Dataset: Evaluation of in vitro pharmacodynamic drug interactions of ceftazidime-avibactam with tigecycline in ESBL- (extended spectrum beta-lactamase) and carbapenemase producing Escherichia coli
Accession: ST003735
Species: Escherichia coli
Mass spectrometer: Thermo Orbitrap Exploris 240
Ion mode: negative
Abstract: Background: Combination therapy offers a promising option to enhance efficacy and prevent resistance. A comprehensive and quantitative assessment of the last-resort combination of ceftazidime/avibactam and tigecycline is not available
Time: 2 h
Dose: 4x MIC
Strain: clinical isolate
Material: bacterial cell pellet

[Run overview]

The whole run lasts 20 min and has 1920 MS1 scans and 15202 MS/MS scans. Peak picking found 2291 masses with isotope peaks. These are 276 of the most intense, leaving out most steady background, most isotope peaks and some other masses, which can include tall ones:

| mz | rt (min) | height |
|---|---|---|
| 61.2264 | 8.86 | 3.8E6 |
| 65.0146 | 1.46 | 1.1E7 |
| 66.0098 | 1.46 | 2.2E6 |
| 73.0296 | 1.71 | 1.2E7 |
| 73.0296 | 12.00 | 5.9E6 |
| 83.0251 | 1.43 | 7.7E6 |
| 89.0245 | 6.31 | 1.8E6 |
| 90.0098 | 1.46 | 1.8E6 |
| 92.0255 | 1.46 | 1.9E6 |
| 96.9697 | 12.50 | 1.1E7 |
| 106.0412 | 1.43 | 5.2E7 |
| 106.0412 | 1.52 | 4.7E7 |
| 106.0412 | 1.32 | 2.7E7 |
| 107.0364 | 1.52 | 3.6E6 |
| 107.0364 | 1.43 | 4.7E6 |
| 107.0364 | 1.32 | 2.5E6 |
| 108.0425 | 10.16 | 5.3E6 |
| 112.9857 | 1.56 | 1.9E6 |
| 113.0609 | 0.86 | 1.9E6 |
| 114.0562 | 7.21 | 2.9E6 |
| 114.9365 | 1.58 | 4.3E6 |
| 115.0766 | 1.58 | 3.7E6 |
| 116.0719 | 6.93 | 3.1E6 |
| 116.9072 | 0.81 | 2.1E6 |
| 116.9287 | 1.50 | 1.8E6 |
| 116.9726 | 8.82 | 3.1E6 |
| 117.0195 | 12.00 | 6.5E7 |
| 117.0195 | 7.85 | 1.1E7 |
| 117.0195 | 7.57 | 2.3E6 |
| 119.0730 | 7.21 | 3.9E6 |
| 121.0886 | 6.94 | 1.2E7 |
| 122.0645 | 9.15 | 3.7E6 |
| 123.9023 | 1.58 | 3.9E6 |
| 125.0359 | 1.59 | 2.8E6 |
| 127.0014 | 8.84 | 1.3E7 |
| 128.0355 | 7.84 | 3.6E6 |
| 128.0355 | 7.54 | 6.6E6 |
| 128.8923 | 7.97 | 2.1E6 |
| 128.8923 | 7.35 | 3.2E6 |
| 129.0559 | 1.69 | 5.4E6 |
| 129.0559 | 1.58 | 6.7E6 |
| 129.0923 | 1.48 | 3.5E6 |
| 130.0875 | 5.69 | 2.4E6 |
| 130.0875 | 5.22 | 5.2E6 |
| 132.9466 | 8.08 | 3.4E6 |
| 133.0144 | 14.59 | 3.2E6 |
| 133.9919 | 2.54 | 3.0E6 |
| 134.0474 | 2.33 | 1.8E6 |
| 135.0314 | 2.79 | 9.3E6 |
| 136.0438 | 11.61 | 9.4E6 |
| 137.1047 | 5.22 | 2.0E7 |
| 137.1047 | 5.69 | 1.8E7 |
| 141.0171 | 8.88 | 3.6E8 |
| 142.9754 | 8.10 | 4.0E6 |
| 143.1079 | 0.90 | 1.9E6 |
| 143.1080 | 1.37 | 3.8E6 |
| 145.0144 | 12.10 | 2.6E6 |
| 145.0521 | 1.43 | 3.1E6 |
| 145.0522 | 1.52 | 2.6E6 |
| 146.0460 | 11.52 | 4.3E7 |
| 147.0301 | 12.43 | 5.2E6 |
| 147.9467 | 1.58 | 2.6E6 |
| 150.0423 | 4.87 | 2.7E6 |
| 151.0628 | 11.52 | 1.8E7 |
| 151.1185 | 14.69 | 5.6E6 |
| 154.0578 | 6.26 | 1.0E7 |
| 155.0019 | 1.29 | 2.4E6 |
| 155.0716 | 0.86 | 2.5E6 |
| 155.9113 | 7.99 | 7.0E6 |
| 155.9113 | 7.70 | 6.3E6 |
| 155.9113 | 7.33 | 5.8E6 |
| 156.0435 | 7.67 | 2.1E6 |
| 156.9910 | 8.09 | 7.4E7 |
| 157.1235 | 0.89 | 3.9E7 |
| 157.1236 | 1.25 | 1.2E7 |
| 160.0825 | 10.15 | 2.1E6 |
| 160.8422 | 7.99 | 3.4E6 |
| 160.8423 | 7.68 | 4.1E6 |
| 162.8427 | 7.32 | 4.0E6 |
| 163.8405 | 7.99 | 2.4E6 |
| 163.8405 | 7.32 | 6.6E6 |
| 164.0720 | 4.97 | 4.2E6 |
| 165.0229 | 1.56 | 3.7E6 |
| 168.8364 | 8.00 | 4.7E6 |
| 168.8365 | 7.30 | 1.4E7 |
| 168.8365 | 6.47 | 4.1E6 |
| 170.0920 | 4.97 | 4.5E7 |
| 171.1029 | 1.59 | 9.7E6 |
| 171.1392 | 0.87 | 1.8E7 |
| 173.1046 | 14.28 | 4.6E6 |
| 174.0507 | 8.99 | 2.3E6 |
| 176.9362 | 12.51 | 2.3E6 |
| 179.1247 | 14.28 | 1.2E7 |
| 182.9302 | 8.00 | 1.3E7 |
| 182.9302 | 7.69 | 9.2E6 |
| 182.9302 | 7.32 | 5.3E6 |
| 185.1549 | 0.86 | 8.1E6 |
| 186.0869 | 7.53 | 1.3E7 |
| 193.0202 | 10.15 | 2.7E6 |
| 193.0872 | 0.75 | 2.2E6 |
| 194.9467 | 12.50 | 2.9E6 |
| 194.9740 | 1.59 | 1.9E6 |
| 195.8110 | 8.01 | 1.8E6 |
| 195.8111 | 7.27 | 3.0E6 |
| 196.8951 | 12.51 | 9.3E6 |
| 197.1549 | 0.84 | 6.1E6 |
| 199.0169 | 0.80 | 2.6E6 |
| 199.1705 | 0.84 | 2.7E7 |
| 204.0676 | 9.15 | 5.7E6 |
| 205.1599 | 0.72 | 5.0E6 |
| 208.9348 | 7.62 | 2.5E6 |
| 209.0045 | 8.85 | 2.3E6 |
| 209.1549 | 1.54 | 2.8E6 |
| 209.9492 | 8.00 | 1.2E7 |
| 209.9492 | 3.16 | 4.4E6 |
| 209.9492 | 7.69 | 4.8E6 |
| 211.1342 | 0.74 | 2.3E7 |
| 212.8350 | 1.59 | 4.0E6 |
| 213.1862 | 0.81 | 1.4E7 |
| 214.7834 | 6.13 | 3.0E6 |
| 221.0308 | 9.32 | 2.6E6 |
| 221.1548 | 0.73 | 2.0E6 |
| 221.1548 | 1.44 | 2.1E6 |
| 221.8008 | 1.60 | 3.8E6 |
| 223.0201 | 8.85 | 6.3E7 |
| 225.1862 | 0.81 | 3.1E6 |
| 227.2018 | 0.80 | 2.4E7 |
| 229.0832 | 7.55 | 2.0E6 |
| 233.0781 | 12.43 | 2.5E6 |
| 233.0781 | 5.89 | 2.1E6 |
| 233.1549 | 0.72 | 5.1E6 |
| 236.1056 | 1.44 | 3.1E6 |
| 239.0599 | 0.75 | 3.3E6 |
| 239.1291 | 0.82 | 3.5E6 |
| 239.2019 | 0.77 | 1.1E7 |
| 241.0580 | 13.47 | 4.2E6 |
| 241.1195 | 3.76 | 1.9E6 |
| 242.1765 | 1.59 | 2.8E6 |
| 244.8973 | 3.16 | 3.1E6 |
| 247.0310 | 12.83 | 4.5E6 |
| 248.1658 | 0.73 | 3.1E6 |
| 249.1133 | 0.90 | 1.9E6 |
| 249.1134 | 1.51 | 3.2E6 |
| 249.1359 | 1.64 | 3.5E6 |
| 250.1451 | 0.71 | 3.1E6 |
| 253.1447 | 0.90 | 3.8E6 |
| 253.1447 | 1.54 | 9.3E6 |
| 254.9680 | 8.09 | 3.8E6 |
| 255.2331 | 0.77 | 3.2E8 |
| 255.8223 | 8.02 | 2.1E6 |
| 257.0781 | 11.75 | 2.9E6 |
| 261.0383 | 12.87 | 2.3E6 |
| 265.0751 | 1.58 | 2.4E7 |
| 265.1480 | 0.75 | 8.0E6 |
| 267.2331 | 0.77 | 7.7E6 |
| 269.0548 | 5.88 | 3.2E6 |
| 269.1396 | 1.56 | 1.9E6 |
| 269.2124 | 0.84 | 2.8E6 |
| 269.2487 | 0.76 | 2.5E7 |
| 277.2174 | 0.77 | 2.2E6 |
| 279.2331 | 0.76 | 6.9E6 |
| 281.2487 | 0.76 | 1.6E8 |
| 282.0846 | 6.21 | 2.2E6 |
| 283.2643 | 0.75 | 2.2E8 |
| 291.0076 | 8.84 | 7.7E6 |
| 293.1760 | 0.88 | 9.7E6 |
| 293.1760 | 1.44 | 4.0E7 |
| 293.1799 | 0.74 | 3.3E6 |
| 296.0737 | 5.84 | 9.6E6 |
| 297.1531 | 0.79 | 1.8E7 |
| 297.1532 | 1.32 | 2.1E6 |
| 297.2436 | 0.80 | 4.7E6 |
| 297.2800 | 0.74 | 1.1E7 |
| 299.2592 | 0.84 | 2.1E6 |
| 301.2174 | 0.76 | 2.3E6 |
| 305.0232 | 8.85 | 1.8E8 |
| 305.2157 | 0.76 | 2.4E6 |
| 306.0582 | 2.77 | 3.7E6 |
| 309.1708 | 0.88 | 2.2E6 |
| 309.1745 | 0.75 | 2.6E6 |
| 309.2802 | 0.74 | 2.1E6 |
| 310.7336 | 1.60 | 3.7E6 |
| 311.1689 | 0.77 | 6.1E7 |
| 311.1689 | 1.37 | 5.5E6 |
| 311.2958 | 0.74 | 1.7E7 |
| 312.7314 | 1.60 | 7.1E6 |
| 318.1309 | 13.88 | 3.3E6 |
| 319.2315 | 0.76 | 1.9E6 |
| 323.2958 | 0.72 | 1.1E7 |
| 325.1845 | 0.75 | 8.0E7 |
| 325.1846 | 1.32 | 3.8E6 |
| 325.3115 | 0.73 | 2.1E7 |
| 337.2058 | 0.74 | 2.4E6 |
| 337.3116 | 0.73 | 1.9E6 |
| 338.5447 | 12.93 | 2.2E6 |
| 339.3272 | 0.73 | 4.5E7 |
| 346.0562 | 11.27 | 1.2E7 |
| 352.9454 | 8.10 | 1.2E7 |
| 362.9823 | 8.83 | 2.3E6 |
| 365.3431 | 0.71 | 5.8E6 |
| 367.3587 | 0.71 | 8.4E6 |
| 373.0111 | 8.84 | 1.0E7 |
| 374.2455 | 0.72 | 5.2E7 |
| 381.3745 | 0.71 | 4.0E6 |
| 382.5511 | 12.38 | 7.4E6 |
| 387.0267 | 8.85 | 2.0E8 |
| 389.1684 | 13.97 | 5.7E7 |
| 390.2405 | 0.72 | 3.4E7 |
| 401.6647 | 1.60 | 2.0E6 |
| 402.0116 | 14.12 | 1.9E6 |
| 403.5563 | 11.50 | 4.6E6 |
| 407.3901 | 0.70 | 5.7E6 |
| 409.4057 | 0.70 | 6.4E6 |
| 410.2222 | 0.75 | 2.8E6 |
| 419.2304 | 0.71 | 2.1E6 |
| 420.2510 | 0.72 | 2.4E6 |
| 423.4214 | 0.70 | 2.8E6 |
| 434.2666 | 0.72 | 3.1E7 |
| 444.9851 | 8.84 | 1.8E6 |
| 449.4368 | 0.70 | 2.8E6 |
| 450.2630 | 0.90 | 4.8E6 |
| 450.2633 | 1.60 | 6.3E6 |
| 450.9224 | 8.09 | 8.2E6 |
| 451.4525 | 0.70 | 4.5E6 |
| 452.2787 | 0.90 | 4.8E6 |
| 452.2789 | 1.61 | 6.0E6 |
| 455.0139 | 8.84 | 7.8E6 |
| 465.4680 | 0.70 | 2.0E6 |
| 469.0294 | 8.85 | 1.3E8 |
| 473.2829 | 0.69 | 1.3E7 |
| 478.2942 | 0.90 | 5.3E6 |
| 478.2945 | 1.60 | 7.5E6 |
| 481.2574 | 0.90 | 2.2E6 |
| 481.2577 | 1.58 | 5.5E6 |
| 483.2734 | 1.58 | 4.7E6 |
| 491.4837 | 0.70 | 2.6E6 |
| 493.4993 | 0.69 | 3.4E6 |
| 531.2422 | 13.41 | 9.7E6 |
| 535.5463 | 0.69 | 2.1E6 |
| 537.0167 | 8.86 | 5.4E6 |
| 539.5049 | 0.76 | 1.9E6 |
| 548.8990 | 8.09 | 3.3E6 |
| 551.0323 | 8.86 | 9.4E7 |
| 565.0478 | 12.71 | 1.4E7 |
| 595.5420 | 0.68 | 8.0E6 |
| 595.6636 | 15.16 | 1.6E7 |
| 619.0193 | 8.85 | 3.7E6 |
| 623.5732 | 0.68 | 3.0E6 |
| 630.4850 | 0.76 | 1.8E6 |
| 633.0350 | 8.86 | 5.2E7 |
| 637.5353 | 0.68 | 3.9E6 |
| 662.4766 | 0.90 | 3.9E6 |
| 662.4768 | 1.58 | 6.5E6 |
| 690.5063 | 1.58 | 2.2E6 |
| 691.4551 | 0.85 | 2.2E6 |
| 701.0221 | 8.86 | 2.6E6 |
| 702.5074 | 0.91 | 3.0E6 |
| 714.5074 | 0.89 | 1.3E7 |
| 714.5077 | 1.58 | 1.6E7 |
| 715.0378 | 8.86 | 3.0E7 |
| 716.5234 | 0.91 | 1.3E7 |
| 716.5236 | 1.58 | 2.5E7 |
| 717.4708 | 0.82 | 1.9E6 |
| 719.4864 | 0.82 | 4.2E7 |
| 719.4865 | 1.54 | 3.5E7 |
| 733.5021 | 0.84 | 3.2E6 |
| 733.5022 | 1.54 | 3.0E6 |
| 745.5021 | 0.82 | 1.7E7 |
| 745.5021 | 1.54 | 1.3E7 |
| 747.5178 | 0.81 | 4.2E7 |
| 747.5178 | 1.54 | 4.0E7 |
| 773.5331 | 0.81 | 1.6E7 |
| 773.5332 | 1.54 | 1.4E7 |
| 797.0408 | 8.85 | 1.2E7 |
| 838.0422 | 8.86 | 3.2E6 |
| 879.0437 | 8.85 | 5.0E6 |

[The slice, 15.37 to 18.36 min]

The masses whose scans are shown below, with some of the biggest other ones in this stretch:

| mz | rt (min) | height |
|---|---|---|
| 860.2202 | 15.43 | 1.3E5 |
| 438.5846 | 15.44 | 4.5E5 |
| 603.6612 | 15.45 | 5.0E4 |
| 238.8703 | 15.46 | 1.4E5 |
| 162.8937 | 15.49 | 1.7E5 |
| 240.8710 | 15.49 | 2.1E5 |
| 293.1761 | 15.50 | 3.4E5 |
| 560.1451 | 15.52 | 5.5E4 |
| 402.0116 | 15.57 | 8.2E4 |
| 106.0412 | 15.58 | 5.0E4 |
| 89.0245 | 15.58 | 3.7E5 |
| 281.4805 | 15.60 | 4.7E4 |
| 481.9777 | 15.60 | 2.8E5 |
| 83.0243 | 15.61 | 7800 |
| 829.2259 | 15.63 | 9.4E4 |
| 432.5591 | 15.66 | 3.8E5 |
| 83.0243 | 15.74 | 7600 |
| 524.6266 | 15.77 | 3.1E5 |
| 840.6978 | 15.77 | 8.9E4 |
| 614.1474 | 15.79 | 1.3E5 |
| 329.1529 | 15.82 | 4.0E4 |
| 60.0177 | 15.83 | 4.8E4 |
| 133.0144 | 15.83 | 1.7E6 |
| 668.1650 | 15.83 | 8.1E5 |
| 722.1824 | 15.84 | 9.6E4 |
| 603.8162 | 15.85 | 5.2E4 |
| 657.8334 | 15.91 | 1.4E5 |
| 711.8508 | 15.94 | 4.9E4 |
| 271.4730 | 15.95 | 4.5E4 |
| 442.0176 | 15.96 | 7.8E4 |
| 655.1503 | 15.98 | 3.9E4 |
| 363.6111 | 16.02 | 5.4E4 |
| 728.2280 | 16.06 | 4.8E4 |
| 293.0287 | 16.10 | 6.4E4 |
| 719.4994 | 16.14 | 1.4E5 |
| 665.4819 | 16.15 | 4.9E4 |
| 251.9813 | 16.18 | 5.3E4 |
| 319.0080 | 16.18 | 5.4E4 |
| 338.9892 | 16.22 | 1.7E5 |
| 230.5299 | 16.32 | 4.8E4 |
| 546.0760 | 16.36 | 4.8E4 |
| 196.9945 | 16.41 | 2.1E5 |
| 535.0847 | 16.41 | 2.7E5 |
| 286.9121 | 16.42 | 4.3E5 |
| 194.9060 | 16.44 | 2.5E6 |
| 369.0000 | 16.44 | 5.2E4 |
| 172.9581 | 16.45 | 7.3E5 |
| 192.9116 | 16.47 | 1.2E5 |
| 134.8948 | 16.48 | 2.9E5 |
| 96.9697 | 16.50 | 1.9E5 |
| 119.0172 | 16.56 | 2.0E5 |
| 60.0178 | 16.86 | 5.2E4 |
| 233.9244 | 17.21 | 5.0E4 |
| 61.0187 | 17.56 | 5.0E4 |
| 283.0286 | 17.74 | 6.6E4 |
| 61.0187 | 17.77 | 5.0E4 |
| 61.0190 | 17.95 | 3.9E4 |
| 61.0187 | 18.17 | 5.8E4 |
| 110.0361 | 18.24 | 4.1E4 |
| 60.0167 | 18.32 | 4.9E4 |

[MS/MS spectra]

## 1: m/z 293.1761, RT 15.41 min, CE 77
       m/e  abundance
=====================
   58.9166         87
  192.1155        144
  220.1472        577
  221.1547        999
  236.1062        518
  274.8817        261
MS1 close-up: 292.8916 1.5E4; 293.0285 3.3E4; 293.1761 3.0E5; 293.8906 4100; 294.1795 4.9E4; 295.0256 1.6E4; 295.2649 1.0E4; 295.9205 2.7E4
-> Level 4: C17H25O4-.
Peaks: 236.1062 C13H16O4-•; 221.1547 C14H21O2- loss of C3H4O2; 220.1472 C14H20O2-•; 192.1155 C12H16O2-•

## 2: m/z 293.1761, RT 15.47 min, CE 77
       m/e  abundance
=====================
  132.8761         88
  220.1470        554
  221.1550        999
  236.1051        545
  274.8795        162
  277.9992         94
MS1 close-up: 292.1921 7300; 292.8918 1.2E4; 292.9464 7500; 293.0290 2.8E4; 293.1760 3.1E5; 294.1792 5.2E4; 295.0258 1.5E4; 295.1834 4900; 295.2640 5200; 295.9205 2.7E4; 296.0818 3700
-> Level 4: C17H25O4-.
Peaks: 236.1051 C13H16O4-•; 221.1550 C14H21O2- loss of C3H4O2; 220.1470 C14H20O2-•

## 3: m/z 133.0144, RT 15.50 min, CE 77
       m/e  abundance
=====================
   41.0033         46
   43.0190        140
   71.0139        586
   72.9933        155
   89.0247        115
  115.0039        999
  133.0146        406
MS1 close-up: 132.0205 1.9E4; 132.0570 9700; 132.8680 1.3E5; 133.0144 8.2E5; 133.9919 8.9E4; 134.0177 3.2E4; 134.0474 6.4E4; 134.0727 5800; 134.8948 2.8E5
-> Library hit: Malic acid; C4H6O5; [M-H]-; O=C(O)CC(O)C(=O)O. (Organic acids and derivatives / Hydroxy acids and derivatives).
Peaks: 133.0146 precursor; 115.0039 C4H3O4- loss of H2O; 89.0247 C3H5O3- loss of CO2; 72.9933 C2HO3- loss of C2H4O2; 71.0139 C3H3O2- loss of CH2O3; 43.0190 C2H3O- loss of C2H2O4; 41.0033 C2HO- loss of C2H4O4

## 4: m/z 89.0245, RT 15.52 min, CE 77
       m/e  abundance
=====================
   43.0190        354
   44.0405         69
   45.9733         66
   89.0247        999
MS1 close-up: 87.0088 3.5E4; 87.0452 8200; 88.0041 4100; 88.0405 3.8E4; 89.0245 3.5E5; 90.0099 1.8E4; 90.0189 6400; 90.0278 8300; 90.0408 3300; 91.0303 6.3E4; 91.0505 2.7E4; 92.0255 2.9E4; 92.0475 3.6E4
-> Ion formula C3H5O3-; adduct and structure open.
Peaks: 89.0247 precursor; 43.0190 C2H3O- loss of CH2O2

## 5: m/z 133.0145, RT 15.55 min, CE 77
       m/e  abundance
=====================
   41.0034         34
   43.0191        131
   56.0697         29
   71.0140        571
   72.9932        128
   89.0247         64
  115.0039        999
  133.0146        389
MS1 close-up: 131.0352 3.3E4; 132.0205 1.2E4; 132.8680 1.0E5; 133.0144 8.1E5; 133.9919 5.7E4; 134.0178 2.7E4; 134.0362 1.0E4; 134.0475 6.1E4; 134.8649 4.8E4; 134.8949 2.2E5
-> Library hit: Malic acid; C4H6O5; [M-H]-; C(=O)(O)CC(O)C(=O)O. A positional isomer or stereoisomer could give the same spectrum. Belongs to Hydroxy acids and derivatives.
Peaks: 133.0146 precursor; 115.0039 C4H3O4- loss of H2O; 89.0247 C3H5O3- loss of CO2; 72.9932 C2HO3- loss of C2H4O2; 71.0140 C3H3O2- loss of CH2O3; 43.0191 C2H3O- loss of C2H2O4; 41.0034 C2HO- loss of C2H4O4

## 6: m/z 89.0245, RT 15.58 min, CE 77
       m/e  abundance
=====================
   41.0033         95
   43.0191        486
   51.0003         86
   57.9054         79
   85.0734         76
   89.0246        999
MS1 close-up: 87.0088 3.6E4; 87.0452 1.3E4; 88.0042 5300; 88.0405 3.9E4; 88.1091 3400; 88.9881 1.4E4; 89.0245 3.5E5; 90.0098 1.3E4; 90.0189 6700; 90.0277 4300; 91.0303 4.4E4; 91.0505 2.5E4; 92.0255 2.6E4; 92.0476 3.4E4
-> Ion formula C3H5O3-; adduct and structure open.
Peaks: 89.0246 precursor; 43.0191 C2H3O- loss of CH2O2; 41.0033 C2HO- loss of CH4O2

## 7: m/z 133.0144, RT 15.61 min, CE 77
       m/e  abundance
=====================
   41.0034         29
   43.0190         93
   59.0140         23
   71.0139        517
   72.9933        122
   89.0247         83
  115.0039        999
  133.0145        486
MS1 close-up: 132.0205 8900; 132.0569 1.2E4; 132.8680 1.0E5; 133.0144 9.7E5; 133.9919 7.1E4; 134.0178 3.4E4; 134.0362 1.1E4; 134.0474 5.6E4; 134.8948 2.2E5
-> Neutral formula C4H6O5 ([M-H]-); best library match Malic acid, SMILES O=C(O)CC(O)C(=O)O. A positional isomer or stereoisomer could give the same spectrum.
Peaks: 133.0145 precursor; 115.0039 C4H3O4- loss of H2O; 89.0247 C3H5O3- loss of CO2; 72.9933 C2HO3- loss of C2H4O2; 71.0139 C3H3O2- loss of CH2O3; 59.0140 C2H3O2- acetate or sugar cross-ring ion; 43.0190 C2H3O- loss of C2H2O4; 41.0034 C2HO- loss of C2H4O4

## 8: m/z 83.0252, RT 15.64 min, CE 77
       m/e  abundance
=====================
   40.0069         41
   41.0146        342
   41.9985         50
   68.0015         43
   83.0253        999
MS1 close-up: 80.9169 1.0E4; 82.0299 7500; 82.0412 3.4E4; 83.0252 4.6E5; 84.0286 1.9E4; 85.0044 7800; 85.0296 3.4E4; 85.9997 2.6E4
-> Likely formula C3H4N2O ([M-H]-, ion C3H3N2O-).
Peaks: 83.0253 precursor; 68.0015 C2N2O-•; 41.9985 CNO- loss of C2H3N
Ranked candidates for C3H4N2O [M-H]-: 0.43 N-cyanoacetamide, CC(=O)NC#N; 0.57 not listed

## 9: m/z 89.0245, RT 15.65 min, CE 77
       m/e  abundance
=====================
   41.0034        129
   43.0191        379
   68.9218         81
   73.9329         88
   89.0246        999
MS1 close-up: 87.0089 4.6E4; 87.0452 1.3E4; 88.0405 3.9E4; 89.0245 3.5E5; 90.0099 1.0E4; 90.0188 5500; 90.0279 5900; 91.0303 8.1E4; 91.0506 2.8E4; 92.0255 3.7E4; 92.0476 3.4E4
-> Ion formula C3H5O3-; adduct and structure open.
Peaks: 89.0246 precursor; 43.0191 C2H3O- loss of CH2O2; 41.0034 C2HO- loss of CH4O2

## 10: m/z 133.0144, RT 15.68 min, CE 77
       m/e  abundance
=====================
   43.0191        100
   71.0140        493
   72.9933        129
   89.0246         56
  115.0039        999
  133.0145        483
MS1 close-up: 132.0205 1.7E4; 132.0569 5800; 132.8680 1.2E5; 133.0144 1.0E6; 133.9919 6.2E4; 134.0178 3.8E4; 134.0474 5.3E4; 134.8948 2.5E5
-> Level 2: Malic acid | C4H6O5 | [M-H]- | O=C(O)CC(O)C(=O)O. (Hydroxy acids and derivatives).
Peaks: 133.0145 precursor; 115.0039 C4H3O4- loss of H2O; 89.0246 C3H5O3- loss of CO2; 72.9933 C2HO3- loss of C2H4O2; 71.0140 C3H3O2- loss of CH2O3; 43.0191 C2H3O- loss of C2H2O4

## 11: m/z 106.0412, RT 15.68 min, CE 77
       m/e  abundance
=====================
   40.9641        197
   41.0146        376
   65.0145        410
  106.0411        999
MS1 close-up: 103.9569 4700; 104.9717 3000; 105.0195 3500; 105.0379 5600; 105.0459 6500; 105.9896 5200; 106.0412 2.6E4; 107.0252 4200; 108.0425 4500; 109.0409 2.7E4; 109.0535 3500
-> Likely formula C5H5N3 ([M-H]-, ion C5H4N3-).
Peaks: 106.0411 precursor; 65.0145 C3HN2- loss of C2H3N
Ranked candidates for C5H5N3 [M-H]-: 0.07 5-methyl-1H-pyrazole-3-carbonitrile, Cc1cc(C#N)n[nH]1; 0.07 5-methyl-1H-imidazole-4-carbonitrile, Cc1[nH]cnc1C#N; 0.04 5-methyl-1H-pyrazole-4-carbonitrile, Cc1[nH]ncc1C#N; 0.04 2-(1-aminoethylidene)propanedinitrile, CC(N)=C(C#N)C#N; 0.78 not listed

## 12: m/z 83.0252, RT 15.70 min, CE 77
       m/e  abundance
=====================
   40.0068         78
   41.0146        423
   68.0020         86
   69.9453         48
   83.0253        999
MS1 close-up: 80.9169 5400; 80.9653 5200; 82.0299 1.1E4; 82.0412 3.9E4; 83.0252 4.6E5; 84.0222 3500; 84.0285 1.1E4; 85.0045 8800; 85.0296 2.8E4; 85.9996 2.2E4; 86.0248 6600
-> Likely formula C3H4N2O ([M-H]-, ion C3H3N2O-).
Peaks: 83.0253 precursor; 68.0020 C2N2O-•
Ranked candidates for C3H4N2O [M-H]-: 0.43 N-cyanoacetamide, CC(=O)NC#N; 0.57 not listed

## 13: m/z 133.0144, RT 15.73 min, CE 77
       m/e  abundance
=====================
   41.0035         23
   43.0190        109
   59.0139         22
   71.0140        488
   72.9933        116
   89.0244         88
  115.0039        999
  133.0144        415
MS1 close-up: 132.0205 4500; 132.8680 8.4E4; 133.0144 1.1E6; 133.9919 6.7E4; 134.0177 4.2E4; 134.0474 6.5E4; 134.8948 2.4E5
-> Neutral formula C4H6O5 ([M-H]-); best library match Malic acid, SMILES O=C(O)CC(O)C(=O)O.
Peaks: 133.0144 precursor; 115.0039 C4H3O4- loss of H2O; 89.0244 C3H5O3- loss of CO2; 72.9933 C2HO3- loss of C2H4O2; 71.0140 C3H3O2- loss of CH2O3; 59.0139 C2H3O2- acetate or sugar cross-ring ion; 43.0190 C2H3O- loss of C2H2O4; 41.0035 C2HO- loss of C2H4O4

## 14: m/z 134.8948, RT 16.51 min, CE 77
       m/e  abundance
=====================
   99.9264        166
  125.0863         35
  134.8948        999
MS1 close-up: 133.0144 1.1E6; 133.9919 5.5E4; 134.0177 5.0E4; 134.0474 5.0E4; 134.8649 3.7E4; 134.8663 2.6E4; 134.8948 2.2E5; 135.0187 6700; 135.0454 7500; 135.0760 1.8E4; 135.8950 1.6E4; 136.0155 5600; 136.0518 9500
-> Likely inorganic or metal-containing ion. A better scan would help confirm this.

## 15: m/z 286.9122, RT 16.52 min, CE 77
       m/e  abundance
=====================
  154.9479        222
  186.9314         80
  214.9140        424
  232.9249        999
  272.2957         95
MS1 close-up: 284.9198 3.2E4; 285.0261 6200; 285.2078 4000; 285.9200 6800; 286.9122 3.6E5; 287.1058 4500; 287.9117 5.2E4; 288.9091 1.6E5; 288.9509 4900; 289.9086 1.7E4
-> Likely inorganic or metal-containing ion. A better scan would help confirm this.

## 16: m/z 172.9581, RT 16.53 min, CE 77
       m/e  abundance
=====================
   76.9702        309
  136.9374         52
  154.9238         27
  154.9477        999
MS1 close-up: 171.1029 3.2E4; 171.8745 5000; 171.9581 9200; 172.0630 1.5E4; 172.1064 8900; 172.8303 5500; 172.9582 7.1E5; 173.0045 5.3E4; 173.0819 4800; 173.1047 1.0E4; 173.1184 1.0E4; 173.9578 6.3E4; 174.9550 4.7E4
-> Ion formula probably C2H5O5S2-. This ion alone may not settle the call.
Peaks: 154.9477 C2H3O4S2- loss of H2O; 136.9374 C2HO3S2- loss of 2 H2O; 76.9702 CHO2S- loss of CH4O3S

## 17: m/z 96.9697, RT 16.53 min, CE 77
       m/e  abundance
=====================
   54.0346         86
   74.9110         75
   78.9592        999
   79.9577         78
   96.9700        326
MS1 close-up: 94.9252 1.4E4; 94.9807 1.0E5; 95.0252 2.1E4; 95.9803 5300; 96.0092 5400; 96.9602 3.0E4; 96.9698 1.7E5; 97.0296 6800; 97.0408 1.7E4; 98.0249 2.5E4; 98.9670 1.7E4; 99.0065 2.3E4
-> Ion formula probably CH2ClO3-. A better scan would help confirm this.
Peaks: 96.9700 precursor; 78.9592 CClO2- loss of H2O
Ranked candidates for CH3ClO3 [M-H]-: 0.21 chloromethanetriol, OC(O)(O)Cl; 0.79 not listed

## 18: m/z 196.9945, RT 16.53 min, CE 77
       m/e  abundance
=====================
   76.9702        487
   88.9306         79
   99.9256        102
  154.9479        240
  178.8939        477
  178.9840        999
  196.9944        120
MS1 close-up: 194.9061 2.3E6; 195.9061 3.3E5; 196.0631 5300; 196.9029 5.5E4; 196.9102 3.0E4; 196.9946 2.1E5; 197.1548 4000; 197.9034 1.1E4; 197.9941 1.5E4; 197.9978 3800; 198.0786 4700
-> Likely inorganic or metal-containing ion.

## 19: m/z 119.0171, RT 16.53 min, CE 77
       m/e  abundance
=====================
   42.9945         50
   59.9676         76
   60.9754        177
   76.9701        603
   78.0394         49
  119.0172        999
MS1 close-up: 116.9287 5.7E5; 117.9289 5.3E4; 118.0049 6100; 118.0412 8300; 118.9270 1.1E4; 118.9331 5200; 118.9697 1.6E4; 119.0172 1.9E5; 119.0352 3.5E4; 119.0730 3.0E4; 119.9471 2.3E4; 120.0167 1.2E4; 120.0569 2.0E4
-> Ion formula probably C4H7O2S-. Likely class: Sulfonyls.
Peaks: 119.0172 precursor; 76.9701 CHO2S- loss of C3H6; 60.9754 CHOS- loss of C3H6O

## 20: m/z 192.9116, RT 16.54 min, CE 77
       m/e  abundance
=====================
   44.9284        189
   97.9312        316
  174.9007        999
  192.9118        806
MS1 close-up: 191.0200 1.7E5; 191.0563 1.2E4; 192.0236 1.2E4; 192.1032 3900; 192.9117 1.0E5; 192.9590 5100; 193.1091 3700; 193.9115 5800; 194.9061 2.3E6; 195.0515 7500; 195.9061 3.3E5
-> Likely inorganic or metal-containing ion.

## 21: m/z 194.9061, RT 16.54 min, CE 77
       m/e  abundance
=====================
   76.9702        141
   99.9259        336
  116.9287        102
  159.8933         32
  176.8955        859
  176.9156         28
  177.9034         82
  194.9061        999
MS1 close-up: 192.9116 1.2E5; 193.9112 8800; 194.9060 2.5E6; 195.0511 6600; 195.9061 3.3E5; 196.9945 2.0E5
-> Likely inorganic or metal-containing ion.

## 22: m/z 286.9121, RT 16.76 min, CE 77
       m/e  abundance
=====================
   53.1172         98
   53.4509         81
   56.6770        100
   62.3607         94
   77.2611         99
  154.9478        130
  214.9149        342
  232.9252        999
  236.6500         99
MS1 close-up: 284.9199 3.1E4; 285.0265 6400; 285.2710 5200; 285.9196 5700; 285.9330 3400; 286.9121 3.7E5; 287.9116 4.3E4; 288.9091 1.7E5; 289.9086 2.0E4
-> Likely inorganic or metal-containing ion. A better scan would help confirm this.

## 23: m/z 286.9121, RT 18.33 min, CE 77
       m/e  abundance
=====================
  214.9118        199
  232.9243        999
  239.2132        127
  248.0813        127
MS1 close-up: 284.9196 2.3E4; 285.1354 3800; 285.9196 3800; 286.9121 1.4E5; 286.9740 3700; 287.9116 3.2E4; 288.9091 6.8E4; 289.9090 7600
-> Likely inorganic or metal-containing ion.

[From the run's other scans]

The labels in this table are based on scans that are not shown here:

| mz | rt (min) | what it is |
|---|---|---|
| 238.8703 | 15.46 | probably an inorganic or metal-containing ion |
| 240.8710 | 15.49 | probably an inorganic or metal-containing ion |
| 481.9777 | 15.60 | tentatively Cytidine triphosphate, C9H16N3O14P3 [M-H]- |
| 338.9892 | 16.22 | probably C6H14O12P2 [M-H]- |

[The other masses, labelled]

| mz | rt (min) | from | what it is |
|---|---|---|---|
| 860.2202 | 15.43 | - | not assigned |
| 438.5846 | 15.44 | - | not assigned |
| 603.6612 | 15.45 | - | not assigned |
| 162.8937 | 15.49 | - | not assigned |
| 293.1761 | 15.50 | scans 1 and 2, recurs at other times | C17H25O4- (perhaps background, or a peak's tail) |
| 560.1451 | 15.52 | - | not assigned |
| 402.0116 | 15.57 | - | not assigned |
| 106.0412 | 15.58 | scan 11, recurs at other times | probably C5H5N3 [M-H]- (perhaps background, or a peak's tail) |
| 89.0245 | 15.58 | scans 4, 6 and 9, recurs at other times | C3H5O3- (perhaps background, or a peak's tail) |
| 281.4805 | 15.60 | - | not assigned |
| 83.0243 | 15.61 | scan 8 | probably C3H4N2O [M-H]- |
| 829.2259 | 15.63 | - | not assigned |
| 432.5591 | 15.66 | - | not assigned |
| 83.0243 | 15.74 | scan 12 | probably C3H4N2O [M-H]- |
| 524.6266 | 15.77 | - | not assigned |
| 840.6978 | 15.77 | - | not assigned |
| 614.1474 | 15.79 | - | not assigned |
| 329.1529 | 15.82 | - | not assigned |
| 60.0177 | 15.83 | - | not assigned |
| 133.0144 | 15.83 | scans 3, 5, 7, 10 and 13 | putatively Malic acid, C4H6O5 [M-H]- |
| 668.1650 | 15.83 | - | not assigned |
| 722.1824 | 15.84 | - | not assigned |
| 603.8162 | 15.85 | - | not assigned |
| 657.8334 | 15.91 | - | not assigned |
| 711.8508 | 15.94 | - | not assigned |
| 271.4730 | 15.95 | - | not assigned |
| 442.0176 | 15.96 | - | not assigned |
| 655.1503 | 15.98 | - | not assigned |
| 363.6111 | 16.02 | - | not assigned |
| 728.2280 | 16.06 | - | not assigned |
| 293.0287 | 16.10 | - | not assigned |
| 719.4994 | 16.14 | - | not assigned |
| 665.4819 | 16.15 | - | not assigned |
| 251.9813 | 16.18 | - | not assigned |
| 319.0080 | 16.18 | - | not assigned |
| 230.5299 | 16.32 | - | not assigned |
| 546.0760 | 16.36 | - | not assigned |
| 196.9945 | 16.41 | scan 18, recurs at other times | probably an inorganic or metal-containing ion (perhaps background, or a peak's tail) |
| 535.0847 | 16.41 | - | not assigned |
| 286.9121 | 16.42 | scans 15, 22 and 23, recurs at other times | probably an inorganic or metal-containing ion (perhaps background, or a peak's tail) |
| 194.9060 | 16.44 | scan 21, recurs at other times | probably an inorganic or metal-containing ion (perhaps background, or a peak's tail) |
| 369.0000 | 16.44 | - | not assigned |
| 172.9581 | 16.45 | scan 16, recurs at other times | tentatively C2H5O5S2- (perhaps background, or a peak's tail) |
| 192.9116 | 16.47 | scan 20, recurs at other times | probably an inorganic or metal-containing ion (perhaps background, or a peak's tail) |
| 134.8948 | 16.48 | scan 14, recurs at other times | probably an inorganic or metal-containing ion (perhaps background, or a peak's tail) |
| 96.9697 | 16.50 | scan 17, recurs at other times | tentatively CH2ClO3- (perhaps background, or a peak's tail) |
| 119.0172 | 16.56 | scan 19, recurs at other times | tentatively C4H7O2S- (perhaps background, or a peak's tail) |
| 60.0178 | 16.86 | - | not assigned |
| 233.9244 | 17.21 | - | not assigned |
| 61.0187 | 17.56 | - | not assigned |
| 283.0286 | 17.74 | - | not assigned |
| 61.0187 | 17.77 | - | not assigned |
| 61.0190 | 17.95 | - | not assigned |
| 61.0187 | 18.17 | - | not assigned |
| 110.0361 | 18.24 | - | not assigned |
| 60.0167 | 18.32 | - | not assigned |